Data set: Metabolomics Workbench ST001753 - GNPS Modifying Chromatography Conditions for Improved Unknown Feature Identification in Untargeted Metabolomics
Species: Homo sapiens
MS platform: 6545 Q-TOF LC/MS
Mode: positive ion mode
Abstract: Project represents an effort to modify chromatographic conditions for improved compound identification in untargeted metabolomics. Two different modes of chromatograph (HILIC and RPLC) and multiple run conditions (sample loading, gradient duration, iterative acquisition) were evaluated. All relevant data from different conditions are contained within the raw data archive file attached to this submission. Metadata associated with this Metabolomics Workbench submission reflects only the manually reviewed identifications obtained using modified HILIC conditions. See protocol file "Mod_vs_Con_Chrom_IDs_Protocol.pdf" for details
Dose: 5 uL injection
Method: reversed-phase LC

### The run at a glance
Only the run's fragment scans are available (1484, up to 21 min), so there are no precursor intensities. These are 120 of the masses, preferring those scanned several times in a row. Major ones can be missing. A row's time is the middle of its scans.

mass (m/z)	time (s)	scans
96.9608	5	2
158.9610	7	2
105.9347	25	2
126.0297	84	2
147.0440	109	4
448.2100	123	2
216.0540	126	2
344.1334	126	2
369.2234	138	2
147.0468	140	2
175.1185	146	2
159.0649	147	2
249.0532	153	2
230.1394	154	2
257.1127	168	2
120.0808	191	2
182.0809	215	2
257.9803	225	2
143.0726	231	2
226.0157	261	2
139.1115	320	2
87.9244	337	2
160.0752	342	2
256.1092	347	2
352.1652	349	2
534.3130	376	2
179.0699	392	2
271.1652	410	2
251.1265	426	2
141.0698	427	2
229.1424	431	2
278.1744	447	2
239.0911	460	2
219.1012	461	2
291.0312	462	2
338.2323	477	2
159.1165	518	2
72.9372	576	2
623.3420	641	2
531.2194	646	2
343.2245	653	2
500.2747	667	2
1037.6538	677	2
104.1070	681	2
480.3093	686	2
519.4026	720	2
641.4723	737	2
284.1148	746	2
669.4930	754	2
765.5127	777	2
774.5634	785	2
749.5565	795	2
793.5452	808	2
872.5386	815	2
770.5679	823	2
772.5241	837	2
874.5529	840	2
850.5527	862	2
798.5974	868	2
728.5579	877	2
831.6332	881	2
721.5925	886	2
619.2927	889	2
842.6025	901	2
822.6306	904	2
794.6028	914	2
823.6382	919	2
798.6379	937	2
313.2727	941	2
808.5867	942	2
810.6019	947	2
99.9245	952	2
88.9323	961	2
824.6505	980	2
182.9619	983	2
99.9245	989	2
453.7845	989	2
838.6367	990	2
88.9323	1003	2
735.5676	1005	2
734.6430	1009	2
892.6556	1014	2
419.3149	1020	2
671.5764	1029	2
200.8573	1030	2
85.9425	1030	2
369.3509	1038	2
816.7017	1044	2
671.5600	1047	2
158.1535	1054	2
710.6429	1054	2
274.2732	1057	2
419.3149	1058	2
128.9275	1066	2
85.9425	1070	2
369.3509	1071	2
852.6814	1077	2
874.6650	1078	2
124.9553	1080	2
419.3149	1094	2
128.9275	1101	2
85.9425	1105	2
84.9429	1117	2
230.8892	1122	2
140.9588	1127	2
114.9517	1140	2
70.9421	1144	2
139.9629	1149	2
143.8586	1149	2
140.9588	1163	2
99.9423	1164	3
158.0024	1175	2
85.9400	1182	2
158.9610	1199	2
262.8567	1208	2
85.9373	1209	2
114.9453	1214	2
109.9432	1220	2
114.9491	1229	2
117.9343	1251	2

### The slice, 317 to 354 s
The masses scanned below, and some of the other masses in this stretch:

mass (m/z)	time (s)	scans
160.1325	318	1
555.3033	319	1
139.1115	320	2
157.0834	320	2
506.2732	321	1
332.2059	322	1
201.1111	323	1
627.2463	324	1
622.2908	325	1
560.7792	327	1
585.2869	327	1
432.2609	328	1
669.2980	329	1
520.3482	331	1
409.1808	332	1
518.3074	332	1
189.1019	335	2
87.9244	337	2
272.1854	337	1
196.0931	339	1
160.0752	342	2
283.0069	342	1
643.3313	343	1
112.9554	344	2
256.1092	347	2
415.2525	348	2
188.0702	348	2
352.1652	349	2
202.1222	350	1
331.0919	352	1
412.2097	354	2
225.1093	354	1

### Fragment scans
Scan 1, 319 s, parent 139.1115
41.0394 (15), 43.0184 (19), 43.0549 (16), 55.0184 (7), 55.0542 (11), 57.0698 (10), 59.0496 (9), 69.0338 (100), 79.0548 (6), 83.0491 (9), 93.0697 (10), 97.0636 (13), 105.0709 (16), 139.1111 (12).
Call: Fragment formulas: 93.0697 C7H9+, 69.0338 C4H5O+, 55.0542 C4H7+. Tentative: Isophorone (C9H14O, [M+H]+), CC1=CC(=O)CC(C)(C)C1, or a close isomer.

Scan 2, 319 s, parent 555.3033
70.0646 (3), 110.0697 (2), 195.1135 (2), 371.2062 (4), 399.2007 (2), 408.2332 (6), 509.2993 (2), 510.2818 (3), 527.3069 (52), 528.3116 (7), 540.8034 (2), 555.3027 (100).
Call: Fragments: 527.3069 C26H39N8O4+, 408.2332 C18H30N7O4+. Likely formula C27H38N8O5 ([M+H]+, ion C27H39N8O5+). Class: Carboxylic acids and derivatives.
Ranked candidates for C27H38N8O5 [M+H]+:
0.07 N=C(N)NCCCC1NC(=O)C(Cc2ccccc2)NC(=O)CNC(=O)C2CCCN2C(=O)C2CCCN2C1=O (in silico)
0.05 N=C(N)NCCCC1NC(=O)C2CCCN2C(=O)C(Cc2ccccc2)NC(=O)CNC(=O)C2CCCN2C1=O (in silico)
0.03 N=C(N)NCCCC1NC(=O)C2CCCN2C(=O)CNC(=O)C2CCCN2C(=O)C(Cc2ccccc2)NC1=O (in silico)
0.85 other

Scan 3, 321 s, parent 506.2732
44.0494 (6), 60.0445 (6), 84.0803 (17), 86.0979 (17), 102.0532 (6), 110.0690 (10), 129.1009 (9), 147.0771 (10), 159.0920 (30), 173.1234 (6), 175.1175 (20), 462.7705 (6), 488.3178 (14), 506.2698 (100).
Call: Small ions: 84.0803 C5H10N+, 60.0445 C2H6NO+, 44.0494 C2H6N+. No formula scored well. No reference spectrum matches.

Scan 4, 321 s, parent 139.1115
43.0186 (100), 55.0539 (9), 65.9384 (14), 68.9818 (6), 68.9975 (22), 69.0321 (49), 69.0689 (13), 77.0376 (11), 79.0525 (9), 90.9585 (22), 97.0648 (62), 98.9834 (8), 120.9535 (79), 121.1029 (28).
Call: Precursor loses C3H6 to 97.0648. The ion is C9H15O+.

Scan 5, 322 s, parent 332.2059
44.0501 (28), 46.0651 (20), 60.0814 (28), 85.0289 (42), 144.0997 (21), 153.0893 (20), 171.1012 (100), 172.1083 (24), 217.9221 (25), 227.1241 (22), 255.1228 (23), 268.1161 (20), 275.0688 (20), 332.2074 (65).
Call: Fragment formulas: 171.1012 C9H15O3+, 85.0289 C4H5O2+, 44.0501 C2H6N+. [M+H]+ of CAR 9:1;O2, C16H29NO6 (rule-based lipid annotation).

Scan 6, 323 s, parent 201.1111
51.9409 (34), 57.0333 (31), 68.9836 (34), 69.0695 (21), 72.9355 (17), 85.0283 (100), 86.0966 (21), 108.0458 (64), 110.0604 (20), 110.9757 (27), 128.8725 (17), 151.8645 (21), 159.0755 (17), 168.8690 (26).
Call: Precursor loses C5H8O4 to 69.0695. Small ions: 159.0755 C6H11N2O3+, 85.0283 C4H5O2+, 69.0695 C5H9+, 57.0333 C3H5O+. No formula scored well. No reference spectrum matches.

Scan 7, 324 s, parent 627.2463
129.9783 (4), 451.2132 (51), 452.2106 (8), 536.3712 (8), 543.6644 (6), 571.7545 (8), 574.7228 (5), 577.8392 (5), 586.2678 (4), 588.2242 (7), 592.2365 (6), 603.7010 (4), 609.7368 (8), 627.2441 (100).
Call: Precursor loses C6H8O6 to 451.2132. No formula scored well. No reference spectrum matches.

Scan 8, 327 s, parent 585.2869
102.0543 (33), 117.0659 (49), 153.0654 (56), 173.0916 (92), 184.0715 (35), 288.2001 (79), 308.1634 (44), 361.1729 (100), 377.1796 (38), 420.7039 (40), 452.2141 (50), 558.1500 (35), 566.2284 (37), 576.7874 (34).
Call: Small ions: 173.0916 C7H13N2O3+, 117.0659 C4H9N2O2+, 102.0543 C4H8NO2+. No formula scored well. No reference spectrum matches.

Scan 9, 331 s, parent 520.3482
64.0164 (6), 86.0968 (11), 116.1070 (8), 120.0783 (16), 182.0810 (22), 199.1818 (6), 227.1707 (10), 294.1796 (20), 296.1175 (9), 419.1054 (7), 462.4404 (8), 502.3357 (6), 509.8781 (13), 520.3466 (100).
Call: Precursor loses H2O to 502.3357. Fragment formulas: 502.3357 C27H44N5O4+, 294.1796 C15H24N3O3+, 182.0810 C9H12NO3+, 116.1070 C6H14NO+, 86.0968 C5H12N+. Tentative composition C27H46N5O5+.

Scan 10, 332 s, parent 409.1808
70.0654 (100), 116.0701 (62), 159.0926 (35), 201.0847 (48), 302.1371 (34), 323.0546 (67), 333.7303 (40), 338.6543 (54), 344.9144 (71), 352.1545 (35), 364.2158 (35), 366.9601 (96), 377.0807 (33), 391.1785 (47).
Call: Small ions: 116.0701 C5H10NO2+, 70.0654 C4H8N+. No formula scored well. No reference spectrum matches.

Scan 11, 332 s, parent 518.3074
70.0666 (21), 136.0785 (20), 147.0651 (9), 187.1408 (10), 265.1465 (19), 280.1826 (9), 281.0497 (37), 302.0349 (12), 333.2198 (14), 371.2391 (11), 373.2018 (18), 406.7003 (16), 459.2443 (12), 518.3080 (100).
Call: No formula scored well. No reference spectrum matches.

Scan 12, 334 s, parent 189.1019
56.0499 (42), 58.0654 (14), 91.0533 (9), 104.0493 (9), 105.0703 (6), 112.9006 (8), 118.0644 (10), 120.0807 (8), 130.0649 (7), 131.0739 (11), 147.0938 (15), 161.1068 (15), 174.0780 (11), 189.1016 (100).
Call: Assigned product ions: 161.1068 C10H13N2+, 118.0644 C8H8N+, 104.0493 C7H6N+, 91.0533 C7H7+, 58.0654 C3H8N+, 56.0499 C3H6N+. [M+H]+ of C11H12N2O: Antipyrine, Cc1cc(=O)n(-c2ccccc2)n1C, or an isomer much like it. Class: Azoles.
Ranked candidates for C11H12N2O [M+H]+:
0.45 Antipyrine, Cc1cc(=O)n(-c2ccccc2)n1C
0.55 other

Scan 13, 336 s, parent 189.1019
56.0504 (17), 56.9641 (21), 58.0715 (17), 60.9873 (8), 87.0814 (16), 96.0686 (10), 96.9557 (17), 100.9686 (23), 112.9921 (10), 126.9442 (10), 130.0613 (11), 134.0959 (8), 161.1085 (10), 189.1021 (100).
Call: Tentative composition C11H13N2O+.

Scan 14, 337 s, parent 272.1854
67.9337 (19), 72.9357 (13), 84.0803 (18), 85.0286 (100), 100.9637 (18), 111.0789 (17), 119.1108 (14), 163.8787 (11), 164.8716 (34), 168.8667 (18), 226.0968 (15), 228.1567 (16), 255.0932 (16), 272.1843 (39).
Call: Fragments: 85.0286 C4H5O2+, 84.0803 C5H10N+. Likely formula C14H25NO4 ([M+H]+, ion C14H26NO4+). Some main peaks are unassigned, so the spectrum may be mixed.

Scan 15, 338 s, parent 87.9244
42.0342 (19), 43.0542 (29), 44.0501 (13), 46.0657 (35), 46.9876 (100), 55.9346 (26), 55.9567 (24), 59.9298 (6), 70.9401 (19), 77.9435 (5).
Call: Likely inorganic or metal-containing ion. This scan alone may not settle the call.

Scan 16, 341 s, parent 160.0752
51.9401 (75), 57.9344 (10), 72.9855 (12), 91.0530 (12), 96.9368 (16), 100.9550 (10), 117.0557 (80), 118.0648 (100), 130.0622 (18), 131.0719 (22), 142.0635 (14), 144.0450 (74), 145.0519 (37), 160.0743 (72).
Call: Precursor loses H2O to 142.0635, C2H2O to 118.0648. Peaks explained: 144.0450 C9H6NO+, 118.0648 C8H8N+. The ion is C10H10NO+.

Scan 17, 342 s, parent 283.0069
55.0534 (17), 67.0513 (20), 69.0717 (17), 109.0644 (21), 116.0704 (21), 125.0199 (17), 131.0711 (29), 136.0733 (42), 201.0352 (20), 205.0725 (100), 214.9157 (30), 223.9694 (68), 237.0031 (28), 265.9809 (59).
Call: Precursor loses NH3 to 265.9809. Tentative composition C11H12BrN2O2+. Another ion of the same compound would help confirm this. Some main peaks are unassigned, so the spectrum may be mixed.

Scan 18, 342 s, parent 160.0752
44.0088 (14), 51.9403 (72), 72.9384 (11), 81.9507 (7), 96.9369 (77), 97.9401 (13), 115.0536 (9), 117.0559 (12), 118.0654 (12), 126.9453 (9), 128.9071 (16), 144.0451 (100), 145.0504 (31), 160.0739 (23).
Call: Precursor loses C2H2O to 118.0654. Fragment formulas: 118.0654 C8H8N+, 115.0536 C9H7+. Likely formula C10H9NO ([M+H]+, ion C10H10NO+). Some main peaks are unassigned, so the spectrum may be mixed.

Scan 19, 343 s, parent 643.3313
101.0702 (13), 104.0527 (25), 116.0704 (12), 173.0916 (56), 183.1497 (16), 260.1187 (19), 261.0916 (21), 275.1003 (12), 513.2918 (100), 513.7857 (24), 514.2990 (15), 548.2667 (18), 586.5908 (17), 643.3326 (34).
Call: Small ions: 173.0916 C7H13N2O3+, 116.0704 C5H10NO2+, 101.0702 C4H9N2O+. No formula scored well. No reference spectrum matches.

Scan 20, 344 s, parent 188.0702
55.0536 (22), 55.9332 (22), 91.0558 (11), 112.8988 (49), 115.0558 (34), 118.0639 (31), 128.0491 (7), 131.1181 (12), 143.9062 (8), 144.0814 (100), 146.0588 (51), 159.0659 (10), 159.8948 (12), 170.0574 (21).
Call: Precursor loses C2H2O to 146.0588, CO2 to 144.0814. Fragments: 146.0588 C9H8NO+, 144.0814 C10H10N+, 128.0491 C9H6N+, 118.0639 C8H8N+. The ion is C11H10NO2+.

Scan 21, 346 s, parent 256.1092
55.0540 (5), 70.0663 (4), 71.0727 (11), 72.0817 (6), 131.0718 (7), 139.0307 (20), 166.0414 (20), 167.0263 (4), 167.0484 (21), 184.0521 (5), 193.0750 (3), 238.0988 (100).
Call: Neutral losses: H2O (water) to 238.0988. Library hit: Radafaxine; C13H18ClNO2; [M+H]+; c1ccc(C2(O)OCC(C)(C)NC2C)cc1Cl. Compound class: Oxazinanes.

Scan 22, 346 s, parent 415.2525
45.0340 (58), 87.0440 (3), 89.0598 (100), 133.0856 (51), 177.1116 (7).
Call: Peaks explained: 177.1116 C8H17O4+, 133.0856 C6H13O3+, 89.0598 C4H9O2+, 45.0340 C2H5O+. Likely Nonaethylene glycol, OCCOCCOCCOCCOCCOCCOCCOCCOCCO (C18H38O10, [M+H]+).
Ranked candidates for C18H38O10 [M+H]+:
0.89 Nonaethylene glycol, OCCOCCOCCOCCOCCOCCOCCOCCOCCO
0.11 other

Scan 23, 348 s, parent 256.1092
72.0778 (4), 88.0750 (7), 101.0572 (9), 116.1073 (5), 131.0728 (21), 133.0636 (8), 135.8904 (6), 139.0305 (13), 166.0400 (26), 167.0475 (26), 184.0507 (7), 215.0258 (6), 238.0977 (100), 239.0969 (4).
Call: The ion is C13H19ClNO2+. Another ion of the same compound would help confirm this.

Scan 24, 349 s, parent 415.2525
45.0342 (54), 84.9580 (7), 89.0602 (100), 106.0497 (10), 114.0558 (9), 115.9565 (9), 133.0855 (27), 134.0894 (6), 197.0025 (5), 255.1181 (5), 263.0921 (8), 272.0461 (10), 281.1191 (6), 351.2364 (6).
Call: Likely Nonaethylene glycol, OCCOCCOCCOCCOCCOCCOCCOCCOCCO (C18H38O10, [M+H]+). Class: Organooxygen compounds. This scan alone may not settle the call.
Ranked candidates for C18H38O10 [M+H]+:
0.86 Nonaethylene glycol, OCCOCCOCCOCCOCCOCCOCCOCCOCCO
0.14 other

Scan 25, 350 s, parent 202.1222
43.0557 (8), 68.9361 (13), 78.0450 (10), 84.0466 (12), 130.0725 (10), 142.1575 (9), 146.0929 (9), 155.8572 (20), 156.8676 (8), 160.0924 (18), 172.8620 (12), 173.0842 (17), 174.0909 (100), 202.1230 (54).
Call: Precursor loses C2H4 to 174.0909. Likely formula C13H15NO ([M+H]+, ion C13H16NO+).

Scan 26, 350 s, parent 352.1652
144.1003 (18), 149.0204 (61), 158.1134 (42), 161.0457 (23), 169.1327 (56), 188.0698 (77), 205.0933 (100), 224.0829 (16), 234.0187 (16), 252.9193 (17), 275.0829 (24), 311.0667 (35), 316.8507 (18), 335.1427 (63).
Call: Likely formula C20H21N3O3 ([M+H]+, ion C20H22N3O3+). Some main peaks are unassigned, so the spectrum may be mixed.

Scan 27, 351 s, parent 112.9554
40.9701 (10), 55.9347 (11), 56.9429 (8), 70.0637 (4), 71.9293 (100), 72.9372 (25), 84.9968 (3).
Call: Likely inorganic or metal-containing ion.

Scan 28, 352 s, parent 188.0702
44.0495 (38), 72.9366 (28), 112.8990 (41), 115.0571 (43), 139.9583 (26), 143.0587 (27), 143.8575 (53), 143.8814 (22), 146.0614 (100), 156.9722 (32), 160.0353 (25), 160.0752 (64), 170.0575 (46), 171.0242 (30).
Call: Precursor loses CO to 160.0752. Tentative composition C11H10NO2+. Some main peaks are unassigned, so the spectrum may be mixed.

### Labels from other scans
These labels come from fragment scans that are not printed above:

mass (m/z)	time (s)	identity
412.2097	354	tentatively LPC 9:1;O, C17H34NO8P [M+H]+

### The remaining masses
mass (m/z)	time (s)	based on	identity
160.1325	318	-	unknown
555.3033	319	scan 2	probably C27H38N8O5 [M+H]+
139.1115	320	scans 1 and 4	tentatively Isophorone or an isomer, C9H14O [M+H]+
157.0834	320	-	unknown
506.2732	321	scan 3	unknown
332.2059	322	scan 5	CAR 9:1;O2, C16H29NO6 [M+H]+
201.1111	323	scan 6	unknown
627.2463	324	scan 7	unknown
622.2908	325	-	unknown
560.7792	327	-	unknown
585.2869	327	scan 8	unknown
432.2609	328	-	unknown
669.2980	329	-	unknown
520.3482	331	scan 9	tentatively C27H46N5O5+
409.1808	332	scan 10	unknown
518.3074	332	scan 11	unknown
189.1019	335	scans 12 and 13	Antipyrine or an isomer, C11H12N2O [M+H]+
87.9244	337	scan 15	probably an inorganic or metal-containing ion
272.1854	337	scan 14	probably C14H25NO4 [M+H]+ (the spectrum may be mixed)
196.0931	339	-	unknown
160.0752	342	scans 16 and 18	probably C10H9NO [M+H]+ (the spectrum may be mixed)
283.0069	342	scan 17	tentatively C11H12BrN2O2+ (the spectrum may be mixed)
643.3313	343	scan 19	unknown
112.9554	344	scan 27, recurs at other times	probably an inorganic or metal-containing ion (perhaps background, or a peak's tail)
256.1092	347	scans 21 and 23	putatively Radafaxine, C13H18ClNO2 [M+H]+
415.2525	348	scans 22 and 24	likely Nonaethylene glycol, C18H38O10 [M+H]+, usually a lab contaminant
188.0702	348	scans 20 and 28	probably C11H10NO2+
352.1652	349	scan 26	probably C20H21N3O3 [M+H]+ (the spectrum may be mixed)
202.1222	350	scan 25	probably C13H15NO [M+H]+
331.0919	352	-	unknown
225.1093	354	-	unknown